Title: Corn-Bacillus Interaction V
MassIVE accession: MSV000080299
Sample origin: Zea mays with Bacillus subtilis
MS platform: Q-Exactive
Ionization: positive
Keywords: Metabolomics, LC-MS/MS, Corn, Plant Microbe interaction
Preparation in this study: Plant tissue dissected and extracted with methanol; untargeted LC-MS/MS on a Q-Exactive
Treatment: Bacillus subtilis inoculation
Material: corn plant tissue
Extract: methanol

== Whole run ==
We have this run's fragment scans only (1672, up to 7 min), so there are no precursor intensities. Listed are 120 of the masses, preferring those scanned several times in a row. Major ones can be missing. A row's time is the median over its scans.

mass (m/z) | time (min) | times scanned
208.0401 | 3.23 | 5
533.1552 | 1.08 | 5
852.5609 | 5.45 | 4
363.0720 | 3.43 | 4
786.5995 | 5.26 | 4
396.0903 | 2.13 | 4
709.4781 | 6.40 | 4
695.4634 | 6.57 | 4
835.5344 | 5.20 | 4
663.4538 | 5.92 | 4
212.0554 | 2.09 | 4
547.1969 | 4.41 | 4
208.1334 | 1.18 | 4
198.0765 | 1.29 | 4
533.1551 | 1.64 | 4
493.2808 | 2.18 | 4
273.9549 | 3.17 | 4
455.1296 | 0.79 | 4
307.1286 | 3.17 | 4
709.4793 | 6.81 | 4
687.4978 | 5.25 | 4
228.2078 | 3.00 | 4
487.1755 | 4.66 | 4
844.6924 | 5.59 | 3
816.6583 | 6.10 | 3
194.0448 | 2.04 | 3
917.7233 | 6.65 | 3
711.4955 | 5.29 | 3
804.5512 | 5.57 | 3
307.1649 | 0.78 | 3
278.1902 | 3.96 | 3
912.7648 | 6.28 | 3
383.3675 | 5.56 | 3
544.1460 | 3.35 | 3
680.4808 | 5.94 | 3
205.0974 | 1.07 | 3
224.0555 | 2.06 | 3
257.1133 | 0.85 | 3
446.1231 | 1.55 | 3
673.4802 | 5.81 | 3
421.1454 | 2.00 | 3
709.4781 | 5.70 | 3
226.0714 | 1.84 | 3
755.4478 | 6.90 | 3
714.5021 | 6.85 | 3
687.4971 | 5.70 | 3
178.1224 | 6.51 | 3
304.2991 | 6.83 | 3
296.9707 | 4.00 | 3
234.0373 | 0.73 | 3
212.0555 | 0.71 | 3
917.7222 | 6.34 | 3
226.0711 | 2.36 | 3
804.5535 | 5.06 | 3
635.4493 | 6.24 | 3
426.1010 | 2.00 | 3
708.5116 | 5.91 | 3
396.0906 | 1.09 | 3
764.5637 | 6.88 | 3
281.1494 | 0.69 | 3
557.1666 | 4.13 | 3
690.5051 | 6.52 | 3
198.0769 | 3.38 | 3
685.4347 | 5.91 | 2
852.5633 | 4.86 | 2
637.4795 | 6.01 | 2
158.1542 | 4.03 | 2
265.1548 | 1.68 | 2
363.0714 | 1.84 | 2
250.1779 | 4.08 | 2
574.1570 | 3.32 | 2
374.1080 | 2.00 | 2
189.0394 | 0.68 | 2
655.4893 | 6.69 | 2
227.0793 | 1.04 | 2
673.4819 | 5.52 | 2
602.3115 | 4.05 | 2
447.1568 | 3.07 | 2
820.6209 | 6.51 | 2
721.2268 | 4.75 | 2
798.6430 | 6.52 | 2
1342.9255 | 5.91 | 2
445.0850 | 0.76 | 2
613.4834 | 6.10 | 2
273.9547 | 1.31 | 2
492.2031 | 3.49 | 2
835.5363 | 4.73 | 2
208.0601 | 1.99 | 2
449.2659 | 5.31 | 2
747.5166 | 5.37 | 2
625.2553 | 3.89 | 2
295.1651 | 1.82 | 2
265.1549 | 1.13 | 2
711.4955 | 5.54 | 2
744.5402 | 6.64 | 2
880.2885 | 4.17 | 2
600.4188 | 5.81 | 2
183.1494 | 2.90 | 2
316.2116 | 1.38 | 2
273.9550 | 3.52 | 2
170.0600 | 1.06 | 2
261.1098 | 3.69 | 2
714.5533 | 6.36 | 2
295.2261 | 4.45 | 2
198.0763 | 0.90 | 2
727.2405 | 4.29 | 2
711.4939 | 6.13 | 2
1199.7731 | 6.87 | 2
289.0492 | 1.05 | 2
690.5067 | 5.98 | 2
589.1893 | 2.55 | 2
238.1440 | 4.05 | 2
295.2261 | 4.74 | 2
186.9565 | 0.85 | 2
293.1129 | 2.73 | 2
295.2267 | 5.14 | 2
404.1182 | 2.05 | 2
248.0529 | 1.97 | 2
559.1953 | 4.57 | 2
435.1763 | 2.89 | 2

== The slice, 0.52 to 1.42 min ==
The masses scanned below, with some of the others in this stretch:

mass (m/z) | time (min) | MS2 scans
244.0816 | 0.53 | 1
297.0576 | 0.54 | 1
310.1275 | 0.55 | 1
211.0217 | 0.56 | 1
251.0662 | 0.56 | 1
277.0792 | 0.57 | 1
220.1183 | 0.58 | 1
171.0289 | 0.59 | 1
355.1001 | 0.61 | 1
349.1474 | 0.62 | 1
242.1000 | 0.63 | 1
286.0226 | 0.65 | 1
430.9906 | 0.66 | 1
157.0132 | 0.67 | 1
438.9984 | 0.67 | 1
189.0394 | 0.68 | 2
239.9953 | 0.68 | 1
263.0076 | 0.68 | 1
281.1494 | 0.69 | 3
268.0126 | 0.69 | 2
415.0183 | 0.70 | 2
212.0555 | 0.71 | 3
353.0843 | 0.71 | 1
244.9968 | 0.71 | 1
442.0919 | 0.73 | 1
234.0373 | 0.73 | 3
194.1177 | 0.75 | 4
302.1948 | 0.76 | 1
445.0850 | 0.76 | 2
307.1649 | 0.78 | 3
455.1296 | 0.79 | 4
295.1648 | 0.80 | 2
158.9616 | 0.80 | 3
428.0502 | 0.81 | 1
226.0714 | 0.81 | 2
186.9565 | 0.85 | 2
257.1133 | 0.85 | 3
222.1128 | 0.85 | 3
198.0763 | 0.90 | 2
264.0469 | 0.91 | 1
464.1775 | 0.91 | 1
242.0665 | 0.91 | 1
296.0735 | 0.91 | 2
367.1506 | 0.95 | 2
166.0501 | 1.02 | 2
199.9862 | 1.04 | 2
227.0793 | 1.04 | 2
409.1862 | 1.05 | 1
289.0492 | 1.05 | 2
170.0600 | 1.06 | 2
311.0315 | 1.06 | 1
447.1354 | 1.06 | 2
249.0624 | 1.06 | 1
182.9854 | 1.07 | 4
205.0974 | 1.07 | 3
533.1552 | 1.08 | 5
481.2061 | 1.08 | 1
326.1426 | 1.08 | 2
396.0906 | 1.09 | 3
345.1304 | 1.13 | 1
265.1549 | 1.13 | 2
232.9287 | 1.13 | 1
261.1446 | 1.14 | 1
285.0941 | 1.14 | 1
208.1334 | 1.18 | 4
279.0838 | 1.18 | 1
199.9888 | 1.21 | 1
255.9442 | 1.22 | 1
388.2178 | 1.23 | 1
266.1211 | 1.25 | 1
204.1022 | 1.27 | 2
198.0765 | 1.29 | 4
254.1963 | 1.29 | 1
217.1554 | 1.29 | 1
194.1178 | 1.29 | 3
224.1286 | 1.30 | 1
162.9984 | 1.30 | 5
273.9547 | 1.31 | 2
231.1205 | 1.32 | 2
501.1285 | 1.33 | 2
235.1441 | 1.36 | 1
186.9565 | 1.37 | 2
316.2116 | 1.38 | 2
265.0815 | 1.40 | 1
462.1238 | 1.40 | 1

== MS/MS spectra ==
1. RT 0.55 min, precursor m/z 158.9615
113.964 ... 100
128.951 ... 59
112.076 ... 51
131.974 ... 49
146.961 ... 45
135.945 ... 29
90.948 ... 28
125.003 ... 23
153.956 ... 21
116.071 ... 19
Likely salt cluster ion. (p = 0.80)

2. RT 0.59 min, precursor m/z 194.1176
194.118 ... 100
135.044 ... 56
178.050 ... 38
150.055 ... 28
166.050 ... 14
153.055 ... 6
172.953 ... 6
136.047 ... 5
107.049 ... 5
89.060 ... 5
The ion is C11H16NO2+. (p = 0.98).
Peaks:
- 194.118 precursor
- 150.055 C8H8NO2+ (C3H8 lost)
- 135.044 C8H7O2+ (C3H9N lost)
- 107.049 C7H7O+ (C4H9NO lost)

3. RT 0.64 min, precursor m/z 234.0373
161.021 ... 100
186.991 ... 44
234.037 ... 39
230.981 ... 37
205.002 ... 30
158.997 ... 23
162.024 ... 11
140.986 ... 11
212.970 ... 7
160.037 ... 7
The ion is C9H9NNaO5+. This ion alone may not settle the call.

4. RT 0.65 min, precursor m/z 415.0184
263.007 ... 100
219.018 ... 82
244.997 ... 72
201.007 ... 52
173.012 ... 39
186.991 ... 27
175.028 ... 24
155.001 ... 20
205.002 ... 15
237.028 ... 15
Likely metal adduct ion. (p = 0.69)

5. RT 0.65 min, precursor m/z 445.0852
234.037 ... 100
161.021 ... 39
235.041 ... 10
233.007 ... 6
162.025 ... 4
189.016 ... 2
Tentative composition C18H18N2NaO10+. (p = 0.89).
Peaks:
- 234.037 C9H9NNaO5+
- 161.021 C7H6NaO3+

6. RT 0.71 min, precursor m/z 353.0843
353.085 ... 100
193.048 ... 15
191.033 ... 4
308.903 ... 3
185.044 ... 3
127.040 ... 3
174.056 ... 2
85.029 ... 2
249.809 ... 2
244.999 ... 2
Likely formula C14H18O9 ([M+Na]+, ion C14H18NaO9+). (p = 0.93).
Peaks:
- 353.085 precursor
- 193.048 C8H10NaO4+
- 185.044 C8H9O5+
- 85.029 C4H5O2+

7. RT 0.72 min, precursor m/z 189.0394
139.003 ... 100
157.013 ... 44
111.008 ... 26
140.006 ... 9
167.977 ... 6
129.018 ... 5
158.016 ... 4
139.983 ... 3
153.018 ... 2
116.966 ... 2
Likely formula C7H8O6 ([M+H]+, ion C7H9O6+). (p = 0.98).
Possible structures for C7H8O6 [M+H]+ (probability):
- 2-(methoxycarbonylmethyl)but-2-enedioic acid, COC(=O)CC(=CC(=O)O)C(=O)O: 0.21
- 3-(methoxycarbonyl)pent-2-enedioic acid, COC(=O)C(=CC(=O)O)CC(=O)O: 0.10
- something else: 0.69
Peaks:
- 157.013 C6H5O5+ (CH4O lost)
- 129.018 C5H5O4+ (C2H4O2 lost)
- 111.008 C5H3O3+ (C2H6O3 lost)

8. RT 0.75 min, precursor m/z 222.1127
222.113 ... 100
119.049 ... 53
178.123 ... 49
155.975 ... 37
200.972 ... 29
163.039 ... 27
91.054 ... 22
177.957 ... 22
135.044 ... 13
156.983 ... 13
The ion is C12H16NO3+. (p = 0.96).
Peaks:
- 222.113 precursor
- 178.123 C11H16NO+ (CO2 lost)
- 163.039 C9H7O3+ (C3H9N lost)
- 135.044 C8H7O2+ (C4H9NO lost)
- 119.049 C8H7O+
- 91.054 C7H7+

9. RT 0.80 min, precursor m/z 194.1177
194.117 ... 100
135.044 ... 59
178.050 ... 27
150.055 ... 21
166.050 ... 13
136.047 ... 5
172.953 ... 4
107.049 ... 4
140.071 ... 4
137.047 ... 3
The ion is C11H16NO2+. (p = 0.98).
Peaks:
- 194.117 precursor
- 150.055 C8H8NO2+ (C3H8 lost)
- 140.071 C7H10NO2+ (C4H6 lost)
- 135.044 C8H7O2+ (C3H9N lost)
- 107.049 C7H7O+ (C4H9NO lost)

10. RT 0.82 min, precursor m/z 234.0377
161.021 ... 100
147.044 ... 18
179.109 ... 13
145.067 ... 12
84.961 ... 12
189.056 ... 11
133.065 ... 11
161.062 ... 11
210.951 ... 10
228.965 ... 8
Likely formula C9H9NO5 ([M+Na]+, ion C9H9NNaO5+). This ion alone may not settle the call. (p = 0.91).
Peaks:
- 161.021 C7H6NaO3+ (C2H3NO2 lost)
- 147.044 C9H7O2+ (H2NNaO3 lost)

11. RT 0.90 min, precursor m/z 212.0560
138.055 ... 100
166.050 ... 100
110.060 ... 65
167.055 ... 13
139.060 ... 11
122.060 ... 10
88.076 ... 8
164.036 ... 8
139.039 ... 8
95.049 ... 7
Appears at about the same time as scan 10, and together they fit one molecule, C9H9NO5, as [M+Na]+ there and [M+H]+ here. Likely DIMBOA, COc1ccc2c(c1)OC(O)C(=O)N2O (C9H9NO5, [M+H]+). (p = 0.78).
Possible structures for C9H9NO5 [M+H]+ (probability):
- DIMBOA, COc1ccc2c(c1)OC(O)C(=O)N2O: 0.78
- something else: 0.22
Peaks:
- 166.050 C8H8NO3+ (CH2O2 lost)
- 139.039 C7H7O3+ (C2H3NO2 lost)
- 138.055 C7H8NO2+ (C2H2O3 lost)
- 122.060 C7H8NO+ (C2H2O4 lost)
- 110.060 C6H8NO+
- 95.049 C6H7O+

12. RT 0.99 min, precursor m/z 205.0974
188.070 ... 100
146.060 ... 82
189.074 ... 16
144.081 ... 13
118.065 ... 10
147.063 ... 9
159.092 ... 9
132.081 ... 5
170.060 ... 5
Tryptophan, C11H12N2O2, [M+H]+, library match (level 2). SMILES NC(Cc1c[nH]c2ccccc12)C(=O)O Alternative with the same formula: O=C(O)CNCc1c[nH]c2ccccc12.
Peaks:
- 188.070 C11H10NO2+ (NH3 lost)
- 170.060 C11H8NO+ (H2O + NH3 lost)
- 159.092 C10H11N2+ (CH2O2 lost)
- 146.060 C9H8NO+ (C2H5NO lost)
- 144.081 C10H10N+ (CH3NO2 lost)
- 132.081 C9H10N+ (C2H3NO2 lost)
- 118.065 C8H8N+ (C3H5NO2 lost)

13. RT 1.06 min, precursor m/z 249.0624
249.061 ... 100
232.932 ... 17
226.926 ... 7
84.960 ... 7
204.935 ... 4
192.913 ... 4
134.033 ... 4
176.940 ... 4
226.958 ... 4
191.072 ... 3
Reads as iron adduct ion (FeC9H21O2S+). (p = 0.66)

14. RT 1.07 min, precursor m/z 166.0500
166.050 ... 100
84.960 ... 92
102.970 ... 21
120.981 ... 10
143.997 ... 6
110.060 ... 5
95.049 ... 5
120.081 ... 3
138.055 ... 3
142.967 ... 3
Reads as calcium adduct ion (CaC2H12N3O3+). (p = 0.59)

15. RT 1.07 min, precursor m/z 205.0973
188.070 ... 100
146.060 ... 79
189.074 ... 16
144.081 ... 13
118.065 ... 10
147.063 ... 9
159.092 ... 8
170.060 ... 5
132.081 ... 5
Level 2: Tryptophan | C11H12N2O2 | [M+H]+ | OC(=O)C(N)Cc1c[nH]c2ccccc12 The spectrum does not separate it from O=C(O)CNCc1c[nH]c2ccccc12.
Peaks:
- 188.070 C11H10NO2+ (NH3 lost)
- 170.060 C11H8NO+ (H2O + NH3 lost)
- 159.092 C10H11N2+ (CH2O2 lost)
- 146.060 C9H8NO+ (C2H5NO lost)
- 144.081 C10H10N+ (CH3NO2 lost)
- 132.081 C9H10N+ (C2H3NO2 lost)
- 118.065 C8H8N+ (C3H5NO2 lost)

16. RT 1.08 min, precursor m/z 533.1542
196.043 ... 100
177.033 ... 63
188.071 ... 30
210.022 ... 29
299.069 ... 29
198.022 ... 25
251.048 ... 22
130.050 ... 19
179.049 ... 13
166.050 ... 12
Likely formula C20H28N4O11S ([M+H]+, ion C20H29N4O11S+). (p = 0.80).
Peaks:
- 299.069 C12H15N2O5S+
- 210.022 C9H8NO3S+
- 198.022 C8H8NO3S+
- 196.043 C9H10NO2S+
- 188.071 C11H10NO2+
- 166.050 C8H8NO3+
- 130.050 C5H8NO3+

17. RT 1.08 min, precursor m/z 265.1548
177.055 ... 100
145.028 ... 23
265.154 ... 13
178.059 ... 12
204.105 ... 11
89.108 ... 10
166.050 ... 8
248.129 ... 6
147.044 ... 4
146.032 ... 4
Likely Feruloylputrescine, COc1cc(C=CC(=O)NCCCCN)ccc1O (C14H20N2O3, [M+H]+). This scan alone may not settle the call. (p = 0.77).
Possible structures for C14H20N2O3 [M+H]+ (probability):
- Feruloylputrescine, COc1cc(C=CC(=O)NCCCCN)ccc1O: 0.77
- COc1ccc(C=CC(=O)NCCCCN)cc1O: 0.03
- something else: 0.20
Peaks:
- 265.154 precursor
- 248.129 C14H18NO3+ (NH3 lost)
- 177.055 C10H9O3+ feruloyl acylium
- 166.050 C8H8NO3+ (C6H13N lost)
- 147.044 C9H7O2+ coumaroyl acylium
- 145.028 C9H5O2+
- 89.108 C4H13N2+

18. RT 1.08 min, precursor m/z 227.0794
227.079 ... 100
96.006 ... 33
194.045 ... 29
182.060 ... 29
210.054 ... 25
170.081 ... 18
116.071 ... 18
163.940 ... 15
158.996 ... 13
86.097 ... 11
Comes out with scan 12, and together they fit one molecule, C11H12N2O2, as [M+H]+ there and [M+Na]+ here. That would make the ion C11H12N2NaO2+.

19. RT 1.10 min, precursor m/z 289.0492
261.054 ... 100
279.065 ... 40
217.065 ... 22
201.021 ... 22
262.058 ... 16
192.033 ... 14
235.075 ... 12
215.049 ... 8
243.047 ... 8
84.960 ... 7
Reads as iron adduct ion (FeC12H18O3Na+). This scan alone may not settle the call. (p = 0.77)

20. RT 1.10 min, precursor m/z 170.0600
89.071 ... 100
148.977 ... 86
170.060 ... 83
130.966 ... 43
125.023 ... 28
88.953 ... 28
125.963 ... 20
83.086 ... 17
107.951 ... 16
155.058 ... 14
The ion is C11H8NO+. This ion alone may not settle the call. Much of the strong signal is not assigned to this ion.

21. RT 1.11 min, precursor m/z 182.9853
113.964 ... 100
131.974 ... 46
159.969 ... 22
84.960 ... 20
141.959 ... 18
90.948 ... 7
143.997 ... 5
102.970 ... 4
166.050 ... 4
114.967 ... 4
Likely inorganic or metal-containing ion. (p = 0.80)

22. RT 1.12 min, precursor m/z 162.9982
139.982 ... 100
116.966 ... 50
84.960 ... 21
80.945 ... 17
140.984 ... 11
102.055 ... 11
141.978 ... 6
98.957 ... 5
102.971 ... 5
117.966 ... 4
Likely inorganic or metal-containing ion. (p = 0.80)

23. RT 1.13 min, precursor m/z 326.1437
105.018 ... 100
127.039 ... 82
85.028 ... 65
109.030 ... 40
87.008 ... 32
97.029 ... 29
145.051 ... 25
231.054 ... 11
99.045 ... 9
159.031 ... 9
Likely formula C12H20O9 ([M+NH4]+, ion C12H24NO9+). (p = 0.99).
Possible structures for C12H20O9 [M+NH4]+ (probability):
- CC(C)OC1OC(COC(=O)CC(=O)O)C(O)C(O)C1O (in silico): 0.15
- CCCOC1OC(COC(=O)CC(=O)O)C(O)C(O)C1O (in silico): 0.07
- something else: 0.78
Peaks:
- 127.039 C6H7O3+
- 105.018 C3H5O4+
- 99.045 C5H7O2+
- 97.029 C5H5O2+
- 87.008 C3H3O3+
- 85.028 C4H5O2+

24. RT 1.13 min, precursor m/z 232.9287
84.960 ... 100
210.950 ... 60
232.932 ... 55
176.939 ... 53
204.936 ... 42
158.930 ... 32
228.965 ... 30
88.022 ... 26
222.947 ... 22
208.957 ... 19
Likely inorganic or metal-containing ion. (p = 0.80)

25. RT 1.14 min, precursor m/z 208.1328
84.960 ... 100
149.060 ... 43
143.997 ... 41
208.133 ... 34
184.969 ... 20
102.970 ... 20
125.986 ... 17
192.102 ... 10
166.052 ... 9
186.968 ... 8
Tentative composition C12H18NO2+. Much of the strong signal is not assigned to this ion.

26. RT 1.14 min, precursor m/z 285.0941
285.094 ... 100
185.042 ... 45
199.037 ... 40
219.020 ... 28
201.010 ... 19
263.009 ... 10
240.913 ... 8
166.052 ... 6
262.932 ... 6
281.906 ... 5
Likely formula C11H18O7 ([M+Na]+, ion C11H18NaO7+).

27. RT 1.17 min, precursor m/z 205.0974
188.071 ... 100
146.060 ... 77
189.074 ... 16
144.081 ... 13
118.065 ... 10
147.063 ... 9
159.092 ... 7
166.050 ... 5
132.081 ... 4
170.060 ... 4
Tryptophan, C11H12N2O2, [M+H]+, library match (level 2). SMILES NC(Cc1c[nH]c2ccccc12)C(=O)O Could also be O=C(O)CNCc1c[nH]c2ccccc12.
Peaks:
- 188.071 C11H10NO2+ (NH3 lost)
- 170.060 C11H8NO+ (H2O + NH3 lost)
- 159.092 C10H11N2+ (CH2O2 lost)
- 146.060 C9H8NO+ (C2H5NO lost)
- 144.081 C10H10N+ (CH3NO2 lost)
- 132.081 C9H10N+ (C2H3NO2 lost)
- 118.065 C8H8N+ (C3H5NO2 lost)

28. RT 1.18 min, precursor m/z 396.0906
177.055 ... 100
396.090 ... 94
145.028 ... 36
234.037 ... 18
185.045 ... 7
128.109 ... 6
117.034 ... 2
Likely formula C15H19NO10 ([M+Na]+, ion C15H19NNaO10+). (p = 0.83).
Possible structures for C15H19NO10 [M+Na]+ (probability):
- DIMBOA + O-Hex, COc1ccc2c(c1)OC(OC1OC(CO)C(O)C(O)C1O)C(=O)N2O: 0.28
- something else: 0.72
Peaks:
- 396.090 precursor
- 234.037 C9H9NNaO5+
- 185.045 C8H9O5+
- 177.055 C10H9O3+
- 145.028 C9H5O2+

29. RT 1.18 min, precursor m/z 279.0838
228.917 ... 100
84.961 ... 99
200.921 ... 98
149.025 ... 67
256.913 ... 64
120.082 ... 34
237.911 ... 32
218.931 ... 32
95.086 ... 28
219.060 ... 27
By mass alone: 95.086 C7H11+. No formula scored well. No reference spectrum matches.

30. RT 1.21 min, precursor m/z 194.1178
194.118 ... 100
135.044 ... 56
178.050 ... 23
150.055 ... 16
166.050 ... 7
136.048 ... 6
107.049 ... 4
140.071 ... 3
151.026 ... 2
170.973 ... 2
The ion is C11H16NO2+. (p = 0.98).
Peaks:
- 194.118 precursor
- 150.055 C8H8NO2+ (C3H8 lost)
- 140.071 C7H10NO2+ (C4H6 lost)
- 135.044 C8H7O2+ (C3H9N lost)
- 107.049 C7H7O+ (C4H9NO lost)

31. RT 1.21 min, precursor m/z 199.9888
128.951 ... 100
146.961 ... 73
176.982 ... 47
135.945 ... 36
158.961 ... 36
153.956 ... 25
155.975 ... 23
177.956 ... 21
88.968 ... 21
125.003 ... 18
Likely inorganic or metal-containing ion. (p = 0.80)

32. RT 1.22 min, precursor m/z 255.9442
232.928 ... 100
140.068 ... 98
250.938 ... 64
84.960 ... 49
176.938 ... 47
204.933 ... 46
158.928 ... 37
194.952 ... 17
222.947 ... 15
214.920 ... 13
Likely inorganic or metal-containing ion. (p = 0.80)

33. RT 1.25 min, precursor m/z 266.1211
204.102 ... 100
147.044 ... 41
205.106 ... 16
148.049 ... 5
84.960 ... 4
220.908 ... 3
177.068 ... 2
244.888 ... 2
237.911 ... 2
Candidate ion formulas, none certain: C14H20NO2S+ 0.52. Top candidate: [M+H]+ of C14H19NO2S. If C14H20NO2S+: fragment formulas: 204.102 C12H14NO2+, 147.044 C9H7O2+. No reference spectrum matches.

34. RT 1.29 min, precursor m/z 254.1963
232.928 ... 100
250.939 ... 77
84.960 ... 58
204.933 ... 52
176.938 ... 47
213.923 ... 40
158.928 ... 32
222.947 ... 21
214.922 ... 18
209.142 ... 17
Tentative composition C11H28NO5+. This scan alone may not settle the call. Much of the strong signal is not assigned to this ion.

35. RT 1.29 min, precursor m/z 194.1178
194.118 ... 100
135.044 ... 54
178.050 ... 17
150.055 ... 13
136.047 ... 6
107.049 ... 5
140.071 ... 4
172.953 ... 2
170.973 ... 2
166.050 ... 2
The ion is C11H16NO2+. (p = 0.98).
Peaks:
- 194.118 precursor
- 150.055 C8H8NO2+ (C3H8 lost)
- 140.071 C7H10NO2+ (C4H6 lost)
- 135.044 C8H7O2+ (C3H9N lost)
- 107.049 C7H7O+ (C4H9NO lost)

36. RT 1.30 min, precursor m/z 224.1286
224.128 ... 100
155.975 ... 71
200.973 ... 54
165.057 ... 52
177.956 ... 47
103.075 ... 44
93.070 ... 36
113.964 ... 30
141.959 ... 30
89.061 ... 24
Tentative composition C12H18NO3+. This spectrum alone may not be enough to confirm it. Much of the strong signal is not assigned to this ion.

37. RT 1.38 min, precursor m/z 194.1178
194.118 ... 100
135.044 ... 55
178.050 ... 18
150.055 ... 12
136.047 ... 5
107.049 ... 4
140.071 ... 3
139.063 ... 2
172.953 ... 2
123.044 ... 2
The ion is C11H16NO2+. (p = 0.98).
Peaks:
- 194.118 precursor
- 150.055 C8H8NO2+ (C3H8 lost)
- 140.071 C7H10NO2+ (C4H6 lost)
- 135.044 C8H7O2+ (C3H9N lost)
- 107.049 C7H7O+ (C4H9NO lost)

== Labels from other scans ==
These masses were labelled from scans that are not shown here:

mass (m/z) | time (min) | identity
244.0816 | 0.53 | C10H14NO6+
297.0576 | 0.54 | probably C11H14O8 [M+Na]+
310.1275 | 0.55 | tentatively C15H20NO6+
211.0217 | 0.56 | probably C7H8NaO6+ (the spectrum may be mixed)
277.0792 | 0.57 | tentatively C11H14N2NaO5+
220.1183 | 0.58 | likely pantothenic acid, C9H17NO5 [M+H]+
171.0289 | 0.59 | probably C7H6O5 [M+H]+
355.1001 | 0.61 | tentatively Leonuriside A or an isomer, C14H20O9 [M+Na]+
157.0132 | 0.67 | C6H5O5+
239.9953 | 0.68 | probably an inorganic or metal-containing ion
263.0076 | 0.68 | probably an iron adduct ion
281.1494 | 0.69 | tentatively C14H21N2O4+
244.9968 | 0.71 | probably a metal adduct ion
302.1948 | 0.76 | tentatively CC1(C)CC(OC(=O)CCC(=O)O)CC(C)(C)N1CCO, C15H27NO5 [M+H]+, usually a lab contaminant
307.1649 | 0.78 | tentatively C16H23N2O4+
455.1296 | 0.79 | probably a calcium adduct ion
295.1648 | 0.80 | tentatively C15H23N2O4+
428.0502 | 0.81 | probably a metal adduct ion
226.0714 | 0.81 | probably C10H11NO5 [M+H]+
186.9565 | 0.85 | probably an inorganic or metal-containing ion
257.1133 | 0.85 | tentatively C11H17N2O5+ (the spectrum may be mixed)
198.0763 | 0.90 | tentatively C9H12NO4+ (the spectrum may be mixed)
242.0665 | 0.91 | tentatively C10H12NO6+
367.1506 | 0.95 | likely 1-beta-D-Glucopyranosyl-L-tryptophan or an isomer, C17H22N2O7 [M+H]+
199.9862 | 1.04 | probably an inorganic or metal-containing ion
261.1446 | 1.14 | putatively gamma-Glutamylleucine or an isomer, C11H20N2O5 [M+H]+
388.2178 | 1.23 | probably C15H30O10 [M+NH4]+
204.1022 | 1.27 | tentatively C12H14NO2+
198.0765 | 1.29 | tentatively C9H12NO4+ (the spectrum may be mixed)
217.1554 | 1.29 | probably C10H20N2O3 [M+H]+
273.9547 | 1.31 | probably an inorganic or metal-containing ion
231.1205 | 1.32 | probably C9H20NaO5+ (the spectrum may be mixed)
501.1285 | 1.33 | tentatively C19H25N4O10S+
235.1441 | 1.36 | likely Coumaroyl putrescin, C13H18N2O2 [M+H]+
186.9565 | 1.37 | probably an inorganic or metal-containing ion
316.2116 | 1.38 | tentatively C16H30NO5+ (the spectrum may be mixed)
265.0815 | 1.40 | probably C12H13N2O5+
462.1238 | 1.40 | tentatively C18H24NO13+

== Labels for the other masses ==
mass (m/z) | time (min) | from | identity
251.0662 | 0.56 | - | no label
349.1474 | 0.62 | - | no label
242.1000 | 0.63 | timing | probably [M+Na]+ of the molecule that gives 220.1183 (likely pantothenic acid)
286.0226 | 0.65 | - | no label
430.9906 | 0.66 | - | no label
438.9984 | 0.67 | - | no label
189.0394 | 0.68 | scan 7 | probably C7H8O6 [M+H]+
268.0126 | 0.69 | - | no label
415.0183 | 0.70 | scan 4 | probably a metal adduct ion
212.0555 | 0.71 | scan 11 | likely DIMBOA, C9H9NO5 [M+H]+
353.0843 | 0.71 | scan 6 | probably C14H18O9 [M+Na]+
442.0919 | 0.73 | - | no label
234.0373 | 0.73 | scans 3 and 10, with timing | probably [M+Na]+ of the molecule that gives 212.0555 (likely DIMBOA)
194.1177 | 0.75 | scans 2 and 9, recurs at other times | C11H16NO2+ (perhaps background, or a peak's tail)
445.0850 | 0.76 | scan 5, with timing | probably [2M+Na]+ of the molecule that gives 212.0555 (likely DIMBOA)
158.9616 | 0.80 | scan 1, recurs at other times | probably a salt cluster ion (perhaps background, or a peak's tail)
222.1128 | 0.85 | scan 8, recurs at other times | C12H16NO3+ (perhaps background, or a peak's tail)
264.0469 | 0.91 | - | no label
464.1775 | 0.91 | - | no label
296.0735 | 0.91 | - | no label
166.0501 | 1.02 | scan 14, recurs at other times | probably a calcium adduct ion (perhaps background, or a peak's tail)
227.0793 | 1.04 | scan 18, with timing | probably [M+Na]+ of the molecule that gives 205.0974 (putatively Tryptophan or an isomer)
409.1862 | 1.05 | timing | probably [2M+H]+ of the molecule that gives 205.0974 (putatively Tryptophan or an isomer)
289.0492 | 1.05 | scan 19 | probably an iron adduct ion
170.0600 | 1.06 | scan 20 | probably C11H8NO+ (the spectrum may be mixed)
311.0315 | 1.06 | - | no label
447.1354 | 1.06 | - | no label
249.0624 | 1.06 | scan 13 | probably an iron adduct ion
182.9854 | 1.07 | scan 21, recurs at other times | probably an inorganic or metal-containing ion (perhaps background, or a peak's tail)
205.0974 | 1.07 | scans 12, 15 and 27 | putatively Tryptophan or an isomer, C11H12N2O2 [M+H]+
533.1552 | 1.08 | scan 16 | probably C20H28N4O11S [M+H]+
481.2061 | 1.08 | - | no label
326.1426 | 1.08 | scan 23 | probably C12H20O9 [M+NH4]+
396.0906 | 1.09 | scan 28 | probably C15H19NO10 [M+Na]+
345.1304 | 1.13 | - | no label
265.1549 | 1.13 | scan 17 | likely Feruloylputrescine, C14H20N2O3 [M+H]+
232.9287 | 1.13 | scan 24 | probably an inorganic or metal-containing ion
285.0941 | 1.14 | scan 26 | probably C11H18O7 [M+Na]+
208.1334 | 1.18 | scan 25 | tentatively C12H18NO2+ (the spectrum may be mixed)
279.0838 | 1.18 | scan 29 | no label
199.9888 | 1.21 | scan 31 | probably an inorganic or metal-containing ion
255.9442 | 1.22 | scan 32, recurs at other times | probably an inorganic or metal-containing ion (perhaps background, or a peak's tail)
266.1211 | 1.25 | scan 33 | no label
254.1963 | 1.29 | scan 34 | tentatively C11H28NO5+ (the spectrum may be mixed)
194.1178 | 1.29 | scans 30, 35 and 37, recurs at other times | C11H16NO2+ (perhaps background, or a peak's tail)
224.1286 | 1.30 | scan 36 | tentatively C12H18NO3+ (the spectrum may be mixed)
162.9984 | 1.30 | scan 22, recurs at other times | probably an inorganic or metal-containing ion (perhaps background, or a peak's tail)

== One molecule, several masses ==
- At 0.58 min, 2 masses probably come from one molecule, likely pantothenic acid (C9H17NO5): 220.1183 [M+H]+ and 242.1000 [M+Na]+.
- At 0.71 min, 3 masses probably come from one molecule, likely DIMBOA (C9H9NO5): 212.0555 [M+H]+, 234.0373 [M+Na]+ and 445.0850 [2M+Na]+.
- At 1.07 min, 3 masses probably come from one molecule, putatively Tryptophan or an isomer (C11H12N2O2): 205.0974 [M+H]+, 227.0793 [M+Na]+ and 409.1862 [2M+H]+.